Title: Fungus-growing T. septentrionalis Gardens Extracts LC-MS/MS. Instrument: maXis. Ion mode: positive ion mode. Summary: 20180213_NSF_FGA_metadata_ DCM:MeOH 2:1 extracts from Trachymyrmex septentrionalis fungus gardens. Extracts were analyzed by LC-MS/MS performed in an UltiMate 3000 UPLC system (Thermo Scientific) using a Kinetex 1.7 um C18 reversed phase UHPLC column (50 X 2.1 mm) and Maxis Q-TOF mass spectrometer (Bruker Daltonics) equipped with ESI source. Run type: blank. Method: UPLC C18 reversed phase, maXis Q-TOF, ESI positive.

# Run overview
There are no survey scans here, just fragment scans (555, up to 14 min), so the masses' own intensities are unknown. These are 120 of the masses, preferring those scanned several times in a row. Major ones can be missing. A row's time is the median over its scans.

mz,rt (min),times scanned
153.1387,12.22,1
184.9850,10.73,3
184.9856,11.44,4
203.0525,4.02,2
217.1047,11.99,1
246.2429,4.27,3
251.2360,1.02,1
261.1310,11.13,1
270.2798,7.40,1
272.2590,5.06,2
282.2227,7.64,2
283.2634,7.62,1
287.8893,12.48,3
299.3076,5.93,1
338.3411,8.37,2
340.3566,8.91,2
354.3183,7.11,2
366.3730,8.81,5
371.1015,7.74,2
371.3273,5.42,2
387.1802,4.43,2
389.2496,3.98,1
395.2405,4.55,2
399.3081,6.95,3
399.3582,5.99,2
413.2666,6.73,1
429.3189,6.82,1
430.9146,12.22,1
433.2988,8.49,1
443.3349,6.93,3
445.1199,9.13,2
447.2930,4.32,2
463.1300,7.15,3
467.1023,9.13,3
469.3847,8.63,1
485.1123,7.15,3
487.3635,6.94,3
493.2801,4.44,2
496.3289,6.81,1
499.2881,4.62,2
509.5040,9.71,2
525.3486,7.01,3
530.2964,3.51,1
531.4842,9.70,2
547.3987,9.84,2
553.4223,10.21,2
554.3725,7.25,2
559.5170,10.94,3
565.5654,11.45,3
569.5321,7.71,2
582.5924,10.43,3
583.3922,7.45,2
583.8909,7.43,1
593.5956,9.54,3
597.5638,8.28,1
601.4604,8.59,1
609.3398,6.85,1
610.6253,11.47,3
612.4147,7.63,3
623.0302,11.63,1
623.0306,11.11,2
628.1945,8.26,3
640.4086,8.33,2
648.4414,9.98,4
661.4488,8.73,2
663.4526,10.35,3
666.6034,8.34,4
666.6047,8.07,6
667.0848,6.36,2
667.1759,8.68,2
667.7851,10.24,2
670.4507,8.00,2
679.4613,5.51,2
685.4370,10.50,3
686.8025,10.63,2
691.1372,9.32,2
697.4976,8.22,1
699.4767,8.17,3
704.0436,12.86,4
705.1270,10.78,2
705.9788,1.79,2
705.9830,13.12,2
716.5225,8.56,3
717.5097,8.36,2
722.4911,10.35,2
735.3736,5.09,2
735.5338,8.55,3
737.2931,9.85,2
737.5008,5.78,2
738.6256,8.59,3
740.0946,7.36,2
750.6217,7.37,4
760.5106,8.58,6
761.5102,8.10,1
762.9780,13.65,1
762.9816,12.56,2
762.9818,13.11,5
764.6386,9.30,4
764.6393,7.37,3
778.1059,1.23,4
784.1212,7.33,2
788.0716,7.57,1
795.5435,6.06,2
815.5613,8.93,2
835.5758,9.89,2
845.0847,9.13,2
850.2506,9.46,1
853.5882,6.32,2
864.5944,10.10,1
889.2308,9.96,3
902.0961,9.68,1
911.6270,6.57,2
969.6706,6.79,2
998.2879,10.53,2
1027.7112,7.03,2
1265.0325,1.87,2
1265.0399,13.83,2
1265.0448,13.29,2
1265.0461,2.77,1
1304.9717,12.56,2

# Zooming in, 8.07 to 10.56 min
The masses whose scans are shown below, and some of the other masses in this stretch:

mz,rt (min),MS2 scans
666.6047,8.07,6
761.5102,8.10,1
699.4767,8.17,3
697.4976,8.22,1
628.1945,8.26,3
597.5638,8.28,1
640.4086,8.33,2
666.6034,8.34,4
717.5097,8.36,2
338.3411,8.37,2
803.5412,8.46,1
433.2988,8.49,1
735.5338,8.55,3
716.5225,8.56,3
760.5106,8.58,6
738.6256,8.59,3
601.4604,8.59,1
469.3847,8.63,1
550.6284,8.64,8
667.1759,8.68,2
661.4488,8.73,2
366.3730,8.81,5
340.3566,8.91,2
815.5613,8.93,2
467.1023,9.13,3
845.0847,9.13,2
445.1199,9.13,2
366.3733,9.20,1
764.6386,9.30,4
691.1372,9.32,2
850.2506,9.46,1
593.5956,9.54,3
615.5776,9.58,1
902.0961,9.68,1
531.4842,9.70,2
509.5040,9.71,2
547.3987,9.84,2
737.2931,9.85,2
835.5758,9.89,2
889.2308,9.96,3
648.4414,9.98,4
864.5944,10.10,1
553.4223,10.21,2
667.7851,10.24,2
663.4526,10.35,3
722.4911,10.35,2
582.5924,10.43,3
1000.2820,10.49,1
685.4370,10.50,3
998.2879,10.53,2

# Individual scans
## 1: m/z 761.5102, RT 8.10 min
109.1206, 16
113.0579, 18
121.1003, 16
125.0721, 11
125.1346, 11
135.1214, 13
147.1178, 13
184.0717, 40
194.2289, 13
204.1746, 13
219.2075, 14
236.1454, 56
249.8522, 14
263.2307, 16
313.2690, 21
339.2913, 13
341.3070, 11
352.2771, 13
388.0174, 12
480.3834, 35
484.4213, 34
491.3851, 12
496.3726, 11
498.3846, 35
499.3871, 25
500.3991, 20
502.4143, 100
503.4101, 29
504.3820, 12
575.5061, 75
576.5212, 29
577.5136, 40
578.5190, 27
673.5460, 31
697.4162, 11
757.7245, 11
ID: Small ions: 147.1178 C11H15+, 125.0721 C6H9N2O+. No confident formula. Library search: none.

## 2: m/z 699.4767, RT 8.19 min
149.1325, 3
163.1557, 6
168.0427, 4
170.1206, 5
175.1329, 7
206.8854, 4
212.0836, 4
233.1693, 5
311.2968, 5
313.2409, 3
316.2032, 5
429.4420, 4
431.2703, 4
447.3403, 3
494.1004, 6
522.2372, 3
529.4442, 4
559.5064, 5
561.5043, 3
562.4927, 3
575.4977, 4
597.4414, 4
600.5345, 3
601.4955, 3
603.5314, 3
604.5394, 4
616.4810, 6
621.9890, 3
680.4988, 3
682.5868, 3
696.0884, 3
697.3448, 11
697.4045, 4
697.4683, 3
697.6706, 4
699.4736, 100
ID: Small ions: 163.1557 C6H19N4O+, 149.1325 C11H17+. No confident formula. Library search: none.

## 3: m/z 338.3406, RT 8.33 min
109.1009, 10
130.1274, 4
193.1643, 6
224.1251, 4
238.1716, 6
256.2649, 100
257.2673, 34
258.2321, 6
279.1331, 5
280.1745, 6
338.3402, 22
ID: Tentative composition C22H44NO+. Estimated probability 0.82.
Assigned peaks: 338.3402: C22H44NO+ (precursor) | 256.2649: C16H34NO+ loss of C6H10 | 109.1009: C8H13+
Possible structures for C22H43NO [M+H]+ (probability): N-cyclohexylhexadecanamide, CCCCCCCCCCCCCCCC(=O)NC1CCCCC1 (0.22) | none of these (0.78)

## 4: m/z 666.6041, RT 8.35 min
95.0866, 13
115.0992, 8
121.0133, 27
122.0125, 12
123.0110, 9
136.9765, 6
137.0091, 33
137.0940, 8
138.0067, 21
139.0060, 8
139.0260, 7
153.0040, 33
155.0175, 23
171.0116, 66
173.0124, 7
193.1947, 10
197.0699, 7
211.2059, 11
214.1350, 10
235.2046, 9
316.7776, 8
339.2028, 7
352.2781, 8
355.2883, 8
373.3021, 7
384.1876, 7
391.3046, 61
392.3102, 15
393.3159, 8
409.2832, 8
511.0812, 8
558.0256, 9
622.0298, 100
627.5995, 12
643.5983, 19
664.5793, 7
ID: Tentative composition C41H80NO5+. Some main peaks are unassigned, so the spectrum may be mixed.

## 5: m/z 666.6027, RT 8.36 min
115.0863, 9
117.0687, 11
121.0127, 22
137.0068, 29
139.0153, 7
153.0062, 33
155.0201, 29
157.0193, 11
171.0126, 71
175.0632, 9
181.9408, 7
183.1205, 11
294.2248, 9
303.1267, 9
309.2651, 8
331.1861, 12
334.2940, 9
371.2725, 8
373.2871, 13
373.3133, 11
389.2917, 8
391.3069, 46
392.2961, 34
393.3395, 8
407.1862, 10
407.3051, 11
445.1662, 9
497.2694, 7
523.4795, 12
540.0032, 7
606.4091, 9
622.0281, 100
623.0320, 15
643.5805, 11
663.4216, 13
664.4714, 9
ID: Tentative composition C41H80NO5+. Some main peaks are unassigned, so the spectrum may be mixed.

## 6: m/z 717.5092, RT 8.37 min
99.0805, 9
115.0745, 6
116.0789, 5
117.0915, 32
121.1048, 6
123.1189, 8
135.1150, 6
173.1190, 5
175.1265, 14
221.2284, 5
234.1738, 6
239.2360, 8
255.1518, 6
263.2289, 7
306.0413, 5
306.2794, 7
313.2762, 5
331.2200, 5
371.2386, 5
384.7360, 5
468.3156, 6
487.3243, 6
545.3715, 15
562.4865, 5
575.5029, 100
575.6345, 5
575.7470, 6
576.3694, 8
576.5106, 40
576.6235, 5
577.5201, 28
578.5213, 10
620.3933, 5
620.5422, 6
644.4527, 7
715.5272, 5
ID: Tentative composition C39H74O9P+. Estimated probability 0.64.
Assigned peaks: 577.5201: C37H69O4+ | 576.5106: C37H68O4+• | 575.5029: C37H67O4+ | 371.2386: C27H31O+ | 313.2762: C19H37O3+ | 239.2360: C16H31O+ | 117.0915: C6H13O2+ | 115.0745: C6H11O2+ | 99.0805: C6H11O+

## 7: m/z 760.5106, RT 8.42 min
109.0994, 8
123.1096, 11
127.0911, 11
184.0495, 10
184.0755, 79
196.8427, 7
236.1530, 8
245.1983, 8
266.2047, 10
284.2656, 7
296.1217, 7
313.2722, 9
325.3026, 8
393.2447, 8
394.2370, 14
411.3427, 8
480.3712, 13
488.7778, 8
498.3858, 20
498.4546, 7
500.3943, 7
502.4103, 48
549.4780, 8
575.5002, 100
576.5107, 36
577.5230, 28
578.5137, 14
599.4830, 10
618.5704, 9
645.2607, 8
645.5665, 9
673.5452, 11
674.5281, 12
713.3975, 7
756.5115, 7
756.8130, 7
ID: Fragments are those of a phosphatidylserine. Mass fits PS 34:2, C40H74NO10P, as [M+H]+.
Assigned peaks: 578.5137: C36H68NO4+ | 577.5230: C37H69O4+ | 576.5107: C33H71NO4P+ | 502.4103: C28H56NO6+ | 500.3943: C28H54NO6+ | 498.4546: C30H60NO4+ | 480.3712: C28H50NO5+ | 393.2447: C26H33O3+ | 313.2722: C19H37O3+

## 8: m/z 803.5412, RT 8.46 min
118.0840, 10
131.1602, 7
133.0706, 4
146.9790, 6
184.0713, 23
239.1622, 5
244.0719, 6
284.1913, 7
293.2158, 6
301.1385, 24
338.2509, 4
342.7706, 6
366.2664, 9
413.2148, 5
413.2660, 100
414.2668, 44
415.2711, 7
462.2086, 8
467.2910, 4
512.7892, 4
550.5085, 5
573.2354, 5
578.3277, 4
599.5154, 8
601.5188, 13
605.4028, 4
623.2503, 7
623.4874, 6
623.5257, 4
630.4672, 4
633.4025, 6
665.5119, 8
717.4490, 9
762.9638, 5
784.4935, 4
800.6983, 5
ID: The ion is C48H76NaO8+. Estimated probability 0.94.
Assigned peaks: 467.2910: C31H40NaO2+ | 239.1622: C12H24NaO3+

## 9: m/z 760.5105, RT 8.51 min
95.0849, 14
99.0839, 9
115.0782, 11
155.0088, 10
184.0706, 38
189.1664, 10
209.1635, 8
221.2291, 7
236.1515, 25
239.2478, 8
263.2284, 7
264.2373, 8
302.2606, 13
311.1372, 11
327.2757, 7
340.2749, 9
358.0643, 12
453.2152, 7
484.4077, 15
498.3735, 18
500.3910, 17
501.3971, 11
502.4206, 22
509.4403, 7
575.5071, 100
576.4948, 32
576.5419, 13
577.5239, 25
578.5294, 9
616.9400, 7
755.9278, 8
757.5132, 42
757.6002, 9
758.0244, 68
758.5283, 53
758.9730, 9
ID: PS 34:2, C40H74NO10P, [M+H]+; phosphatidylserine by its class-specific fragments.
Assigned peaks: 577.5239: C37H69O4+ | 575.5071: C37H67O4+ | 501.3971: C32H53O4+ | 500.3910: C28H54NO6+ | 498.3735: C28H53NO4P+ | 311.1372: C15H21NO6+• | 95.0849: C7H11+

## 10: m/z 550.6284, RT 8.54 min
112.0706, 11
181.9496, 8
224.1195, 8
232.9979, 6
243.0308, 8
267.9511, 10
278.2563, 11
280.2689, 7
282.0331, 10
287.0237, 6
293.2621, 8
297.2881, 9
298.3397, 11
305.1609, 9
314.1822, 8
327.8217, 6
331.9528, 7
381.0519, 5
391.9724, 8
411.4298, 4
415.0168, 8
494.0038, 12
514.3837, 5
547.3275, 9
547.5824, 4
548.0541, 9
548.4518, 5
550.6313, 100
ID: Tentative composition C38H80N+.

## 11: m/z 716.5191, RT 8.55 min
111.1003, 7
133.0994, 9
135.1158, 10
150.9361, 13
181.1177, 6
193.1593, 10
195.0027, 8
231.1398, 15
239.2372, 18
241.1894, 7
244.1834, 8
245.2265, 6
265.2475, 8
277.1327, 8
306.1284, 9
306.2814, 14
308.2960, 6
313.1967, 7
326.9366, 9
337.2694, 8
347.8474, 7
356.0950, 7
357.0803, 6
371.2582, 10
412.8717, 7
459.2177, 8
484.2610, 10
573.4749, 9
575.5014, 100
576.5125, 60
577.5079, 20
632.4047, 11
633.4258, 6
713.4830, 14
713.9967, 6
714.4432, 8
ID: Level 3: PE 34:2 | C39H74NO8P | [M+H]+.
Assigned peaks: 576.5125: C33H71NO4P+ | 575.5014: C37H67O4+ | 313.1967: C24H25+ | 308.2960: C20H38NO+ | 306.2814: C20H36NO+ | 245.2265: C18H29+ | 239.2372: C16H31O+ | 231.1398: C15H19O2+ | 193.1593: C13H21O+ | 135.1158: C10H15+

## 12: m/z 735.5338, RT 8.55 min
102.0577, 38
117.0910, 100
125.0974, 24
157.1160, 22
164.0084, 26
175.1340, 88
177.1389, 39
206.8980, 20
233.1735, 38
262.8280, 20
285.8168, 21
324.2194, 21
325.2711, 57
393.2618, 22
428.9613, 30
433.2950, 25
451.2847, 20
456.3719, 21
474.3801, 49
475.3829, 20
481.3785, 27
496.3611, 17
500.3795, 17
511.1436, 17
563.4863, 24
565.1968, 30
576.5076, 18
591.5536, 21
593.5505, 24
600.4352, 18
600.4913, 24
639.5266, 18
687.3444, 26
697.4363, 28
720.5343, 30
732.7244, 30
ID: Tentative composition C41H77NaO7P+. Another ion of the same compound would help confirm this. Estimated probability 0.51.
Assigned peaks: 451.2847: C22H44O7P+ | 325.2711: C18H38NaO3+ | 233.1735: C12H25O4+ | 175.1340: C9H19O3+ | 164.0084: C6H5NaO4+• | 125.0974: C8H13O+ | 117.0910: C6H13O2+

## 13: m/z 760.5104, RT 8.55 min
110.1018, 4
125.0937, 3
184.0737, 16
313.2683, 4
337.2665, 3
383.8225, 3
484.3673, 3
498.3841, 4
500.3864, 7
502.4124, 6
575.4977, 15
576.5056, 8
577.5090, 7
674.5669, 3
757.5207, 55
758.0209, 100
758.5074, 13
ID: Tentative composition C40H75NO10P+. Some main peaks are unassigned, so the spectrum may be mixed.

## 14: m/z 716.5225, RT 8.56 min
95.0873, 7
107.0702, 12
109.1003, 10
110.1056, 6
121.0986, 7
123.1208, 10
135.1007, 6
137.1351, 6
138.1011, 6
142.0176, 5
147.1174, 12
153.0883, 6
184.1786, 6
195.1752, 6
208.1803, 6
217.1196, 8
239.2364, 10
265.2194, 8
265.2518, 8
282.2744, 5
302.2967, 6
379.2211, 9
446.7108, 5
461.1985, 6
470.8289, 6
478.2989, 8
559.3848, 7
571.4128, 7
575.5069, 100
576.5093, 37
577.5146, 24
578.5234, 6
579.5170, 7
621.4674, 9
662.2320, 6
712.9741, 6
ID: PE 34:2, C39H74NO8P, [M+H]+; phosphatidylethanolamine by its class-specific fragments. Only the total of carbons and double bonds is known.
Assigned peaks: 621.4674: C37H66O5P+ | 575.5069: C37H67O4+ | 571.4128: C32H60O6P+ | 265.2518: C18H33O+ | 239.2364: C16H31O+ | 195.1752: C13H23O+ | 147.1174: C11H15+ | 135.1007: C6H15O3+ | 109.1003: C8H13+ | 107.0702: C4H11O3+

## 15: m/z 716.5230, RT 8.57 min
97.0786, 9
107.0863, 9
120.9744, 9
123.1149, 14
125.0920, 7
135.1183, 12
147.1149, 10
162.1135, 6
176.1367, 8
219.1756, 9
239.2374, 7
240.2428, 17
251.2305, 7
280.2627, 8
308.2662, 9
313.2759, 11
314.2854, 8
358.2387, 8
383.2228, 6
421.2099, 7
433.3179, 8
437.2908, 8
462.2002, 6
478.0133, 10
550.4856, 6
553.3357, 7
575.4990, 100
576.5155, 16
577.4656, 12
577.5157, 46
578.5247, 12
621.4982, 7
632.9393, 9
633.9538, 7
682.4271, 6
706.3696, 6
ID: [M+H]+ of PE 34:2, C39H74NO8P (rule-based lipid annotation).
Assigned peaks: 621.4982: C38H70O4P+ loss of CH5NO4 | 576.5155: C33H71NO4P+ | 550.4856: C34H64NO4+ | 383.2228: C24H31O4+ | 358.2387: C22H32NO3+ | 314.2854: C22H36N+ | 313.2759: C19H37O3+ | 280.2627: C18H34NO+ | 239.2374: C16H31O+ | 219.1756: C15H23O+ | 162.1135: C7H16NO3+ | 107.0863: C8H11+

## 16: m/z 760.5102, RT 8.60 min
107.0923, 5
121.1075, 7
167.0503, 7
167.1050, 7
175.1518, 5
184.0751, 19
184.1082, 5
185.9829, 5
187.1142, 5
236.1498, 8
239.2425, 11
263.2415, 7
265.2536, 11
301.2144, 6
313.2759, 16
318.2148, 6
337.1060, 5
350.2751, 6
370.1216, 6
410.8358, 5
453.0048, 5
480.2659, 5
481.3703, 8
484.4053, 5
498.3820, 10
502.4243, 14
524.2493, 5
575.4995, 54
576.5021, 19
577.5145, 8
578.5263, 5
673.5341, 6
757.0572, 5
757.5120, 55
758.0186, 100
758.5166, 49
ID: [M+H]+ of PS 34:2, C40H74NO10P (rule-based lipid annotation).
Assigned peaks: 502.4243: C32H56NO3+ | 498.3820: C28H52NO6+ | 313.2759: C19H37O3+ | 301.2144: C20H29O2+ | 265.2536: C18H33O+ | 236.1498: C10H22NO5+ | 167.0503: C12H7O+

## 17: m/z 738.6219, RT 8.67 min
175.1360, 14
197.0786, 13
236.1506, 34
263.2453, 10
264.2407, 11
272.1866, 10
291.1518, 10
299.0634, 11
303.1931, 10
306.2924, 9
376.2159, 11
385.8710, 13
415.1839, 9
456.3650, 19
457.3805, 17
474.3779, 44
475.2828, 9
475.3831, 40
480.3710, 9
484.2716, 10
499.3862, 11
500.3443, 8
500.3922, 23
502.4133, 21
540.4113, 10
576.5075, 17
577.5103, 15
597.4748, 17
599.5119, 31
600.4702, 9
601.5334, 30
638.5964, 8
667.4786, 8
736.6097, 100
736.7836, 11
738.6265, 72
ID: Tentative composition C44H84NO7+.

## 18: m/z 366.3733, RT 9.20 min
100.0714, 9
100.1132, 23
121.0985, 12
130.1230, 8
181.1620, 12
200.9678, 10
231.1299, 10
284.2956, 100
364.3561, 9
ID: The ion is C24H48NO+. Estimated probability 0.93.
Assigned peaks: 284.2956: C18H38NO+ loss of C6H10 | 130.1230: C7H16NO+ | 100.1132: C6H14N+

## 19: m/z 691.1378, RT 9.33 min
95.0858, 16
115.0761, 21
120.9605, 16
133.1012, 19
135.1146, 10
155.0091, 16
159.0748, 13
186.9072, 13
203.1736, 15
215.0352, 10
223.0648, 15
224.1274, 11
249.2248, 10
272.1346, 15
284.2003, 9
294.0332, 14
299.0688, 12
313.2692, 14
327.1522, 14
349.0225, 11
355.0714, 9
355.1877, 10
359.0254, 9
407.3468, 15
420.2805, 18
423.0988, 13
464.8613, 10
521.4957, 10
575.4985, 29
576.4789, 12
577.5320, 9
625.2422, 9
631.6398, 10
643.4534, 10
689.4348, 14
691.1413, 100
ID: Small ions: 133.1012 C10H13+, 115.0761 C6H11O2+, 95.0858 C7H11+. No confident formula. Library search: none.

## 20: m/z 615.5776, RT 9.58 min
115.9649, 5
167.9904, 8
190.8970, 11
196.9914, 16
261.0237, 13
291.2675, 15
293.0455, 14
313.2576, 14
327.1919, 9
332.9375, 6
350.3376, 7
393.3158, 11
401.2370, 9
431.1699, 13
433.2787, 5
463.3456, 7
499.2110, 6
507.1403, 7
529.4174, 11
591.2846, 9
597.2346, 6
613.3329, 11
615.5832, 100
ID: The ion is C38H76N2NaO2+. Another ion of the same compound would help confirm this.

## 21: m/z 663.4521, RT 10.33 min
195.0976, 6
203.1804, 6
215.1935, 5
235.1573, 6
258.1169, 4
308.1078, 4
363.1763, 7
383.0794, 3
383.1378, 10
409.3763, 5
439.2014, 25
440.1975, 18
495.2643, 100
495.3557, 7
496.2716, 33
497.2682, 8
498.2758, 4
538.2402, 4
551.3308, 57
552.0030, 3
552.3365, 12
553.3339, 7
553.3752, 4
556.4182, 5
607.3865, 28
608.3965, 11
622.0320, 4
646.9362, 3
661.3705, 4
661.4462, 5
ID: [M+H]+ of C42H63O4P. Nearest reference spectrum Tris(2,4-di-tert-butylphenyl)phosphate, CC(C)(C)c1ccc(OP(=O)(Oc2ccc(C(C)(C)C)cc2C(C)(C)C)Oc2ccc(C(C)(C)C)cc2C(C)(C)C)c(C(C)(C)C)c1; the fit is partial, so an isomer is as likely. (Organic phosphoric acids and derivatives).
Assigned peaks: 608.3965: C38H57O4P+• | 551.3308: C34H48O4P+ | 496.2716: C30H41O4P+• | 495.2643: C30H40O4P+ | 439.2014: C26H32O4P+

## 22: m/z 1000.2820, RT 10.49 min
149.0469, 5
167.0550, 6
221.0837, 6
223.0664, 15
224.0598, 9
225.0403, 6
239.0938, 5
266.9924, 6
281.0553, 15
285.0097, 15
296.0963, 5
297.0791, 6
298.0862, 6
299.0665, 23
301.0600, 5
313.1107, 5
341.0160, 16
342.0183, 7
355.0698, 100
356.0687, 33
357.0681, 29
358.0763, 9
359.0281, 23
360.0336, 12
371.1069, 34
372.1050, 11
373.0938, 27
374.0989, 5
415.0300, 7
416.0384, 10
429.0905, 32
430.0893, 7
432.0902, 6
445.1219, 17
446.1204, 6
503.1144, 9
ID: Likely siloxane background ion. Estimated probability 0.95.

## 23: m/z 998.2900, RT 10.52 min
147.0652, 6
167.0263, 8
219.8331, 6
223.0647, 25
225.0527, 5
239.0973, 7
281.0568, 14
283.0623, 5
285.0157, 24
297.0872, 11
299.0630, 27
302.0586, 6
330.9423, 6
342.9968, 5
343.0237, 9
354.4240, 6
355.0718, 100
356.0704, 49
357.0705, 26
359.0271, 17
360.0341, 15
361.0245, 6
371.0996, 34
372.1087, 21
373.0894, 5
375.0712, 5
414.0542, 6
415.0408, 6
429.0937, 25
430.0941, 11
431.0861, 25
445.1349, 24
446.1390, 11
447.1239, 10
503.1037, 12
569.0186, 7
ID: Likely siloxane background ion. Estimated probability 0.95.

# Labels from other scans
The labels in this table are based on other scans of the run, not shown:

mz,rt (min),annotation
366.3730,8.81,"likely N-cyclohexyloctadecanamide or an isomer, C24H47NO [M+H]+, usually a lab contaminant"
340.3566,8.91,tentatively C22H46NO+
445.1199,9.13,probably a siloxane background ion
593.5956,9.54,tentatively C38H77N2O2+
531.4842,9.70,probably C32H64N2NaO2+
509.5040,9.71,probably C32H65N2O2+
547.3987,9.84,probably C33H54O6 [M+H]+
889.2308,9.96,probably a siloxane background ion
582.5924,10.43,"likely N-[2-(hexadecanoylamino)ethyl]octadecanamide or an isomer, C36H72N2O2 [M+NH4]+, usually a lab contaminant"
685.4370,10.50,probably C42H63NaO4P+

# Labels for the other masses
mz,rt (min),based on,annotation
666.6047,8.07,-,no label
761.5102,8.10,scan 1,no label
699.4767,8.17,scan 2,no label
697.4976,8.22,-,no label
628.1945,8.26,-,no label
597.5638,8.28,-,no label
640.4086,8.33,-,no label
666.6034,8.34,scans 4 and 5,tentatively C41H80NO5+ (the spectrum may be mixed)
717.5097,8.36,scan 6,tentatively C39H74O9P+
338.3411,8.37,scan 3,tentatively C22H44NO+
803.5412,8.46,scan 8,C48H76NaO8+
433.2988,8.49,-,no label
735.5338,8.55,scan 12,tentatively C41H77NaO7P+
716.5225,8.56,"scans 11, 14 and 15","PE 34:2, C39H74NO8P [M+H]+"
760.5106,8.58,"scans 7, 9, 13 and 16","PS 34:2, C40H74NO10P [M+H]+"
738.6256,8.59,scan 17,tentatively C44H84NO7+
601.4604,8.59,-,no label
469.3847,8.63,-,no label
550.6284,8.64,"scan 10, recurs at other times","tentatively C38H80N+ (perhaps background, or a peak's tail)"
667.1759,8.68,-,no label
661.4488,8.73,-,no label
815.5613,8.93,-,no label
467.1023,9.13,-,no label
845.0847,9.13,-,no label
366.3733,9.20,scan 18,C24H48NO+
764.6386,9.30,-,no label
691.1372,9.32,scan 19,no label
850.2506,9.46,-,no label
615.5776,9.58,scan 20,probably C38H76N2NaO2+
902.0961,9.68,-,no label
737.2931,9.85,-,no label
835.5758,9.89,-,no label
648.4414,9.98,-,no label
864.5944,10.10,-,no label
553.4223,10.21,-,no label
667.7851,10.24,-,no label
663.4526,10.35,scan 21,"tentatively Tris(2,4-di-tert-butylphenyl)phosphate or an isomer, C42H63O4P [M+H]+, usually a lab contaminant"
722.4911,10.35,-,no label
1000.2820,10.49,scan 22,probably a siloxane background ion
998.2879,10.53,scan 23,probably a siloxane background ion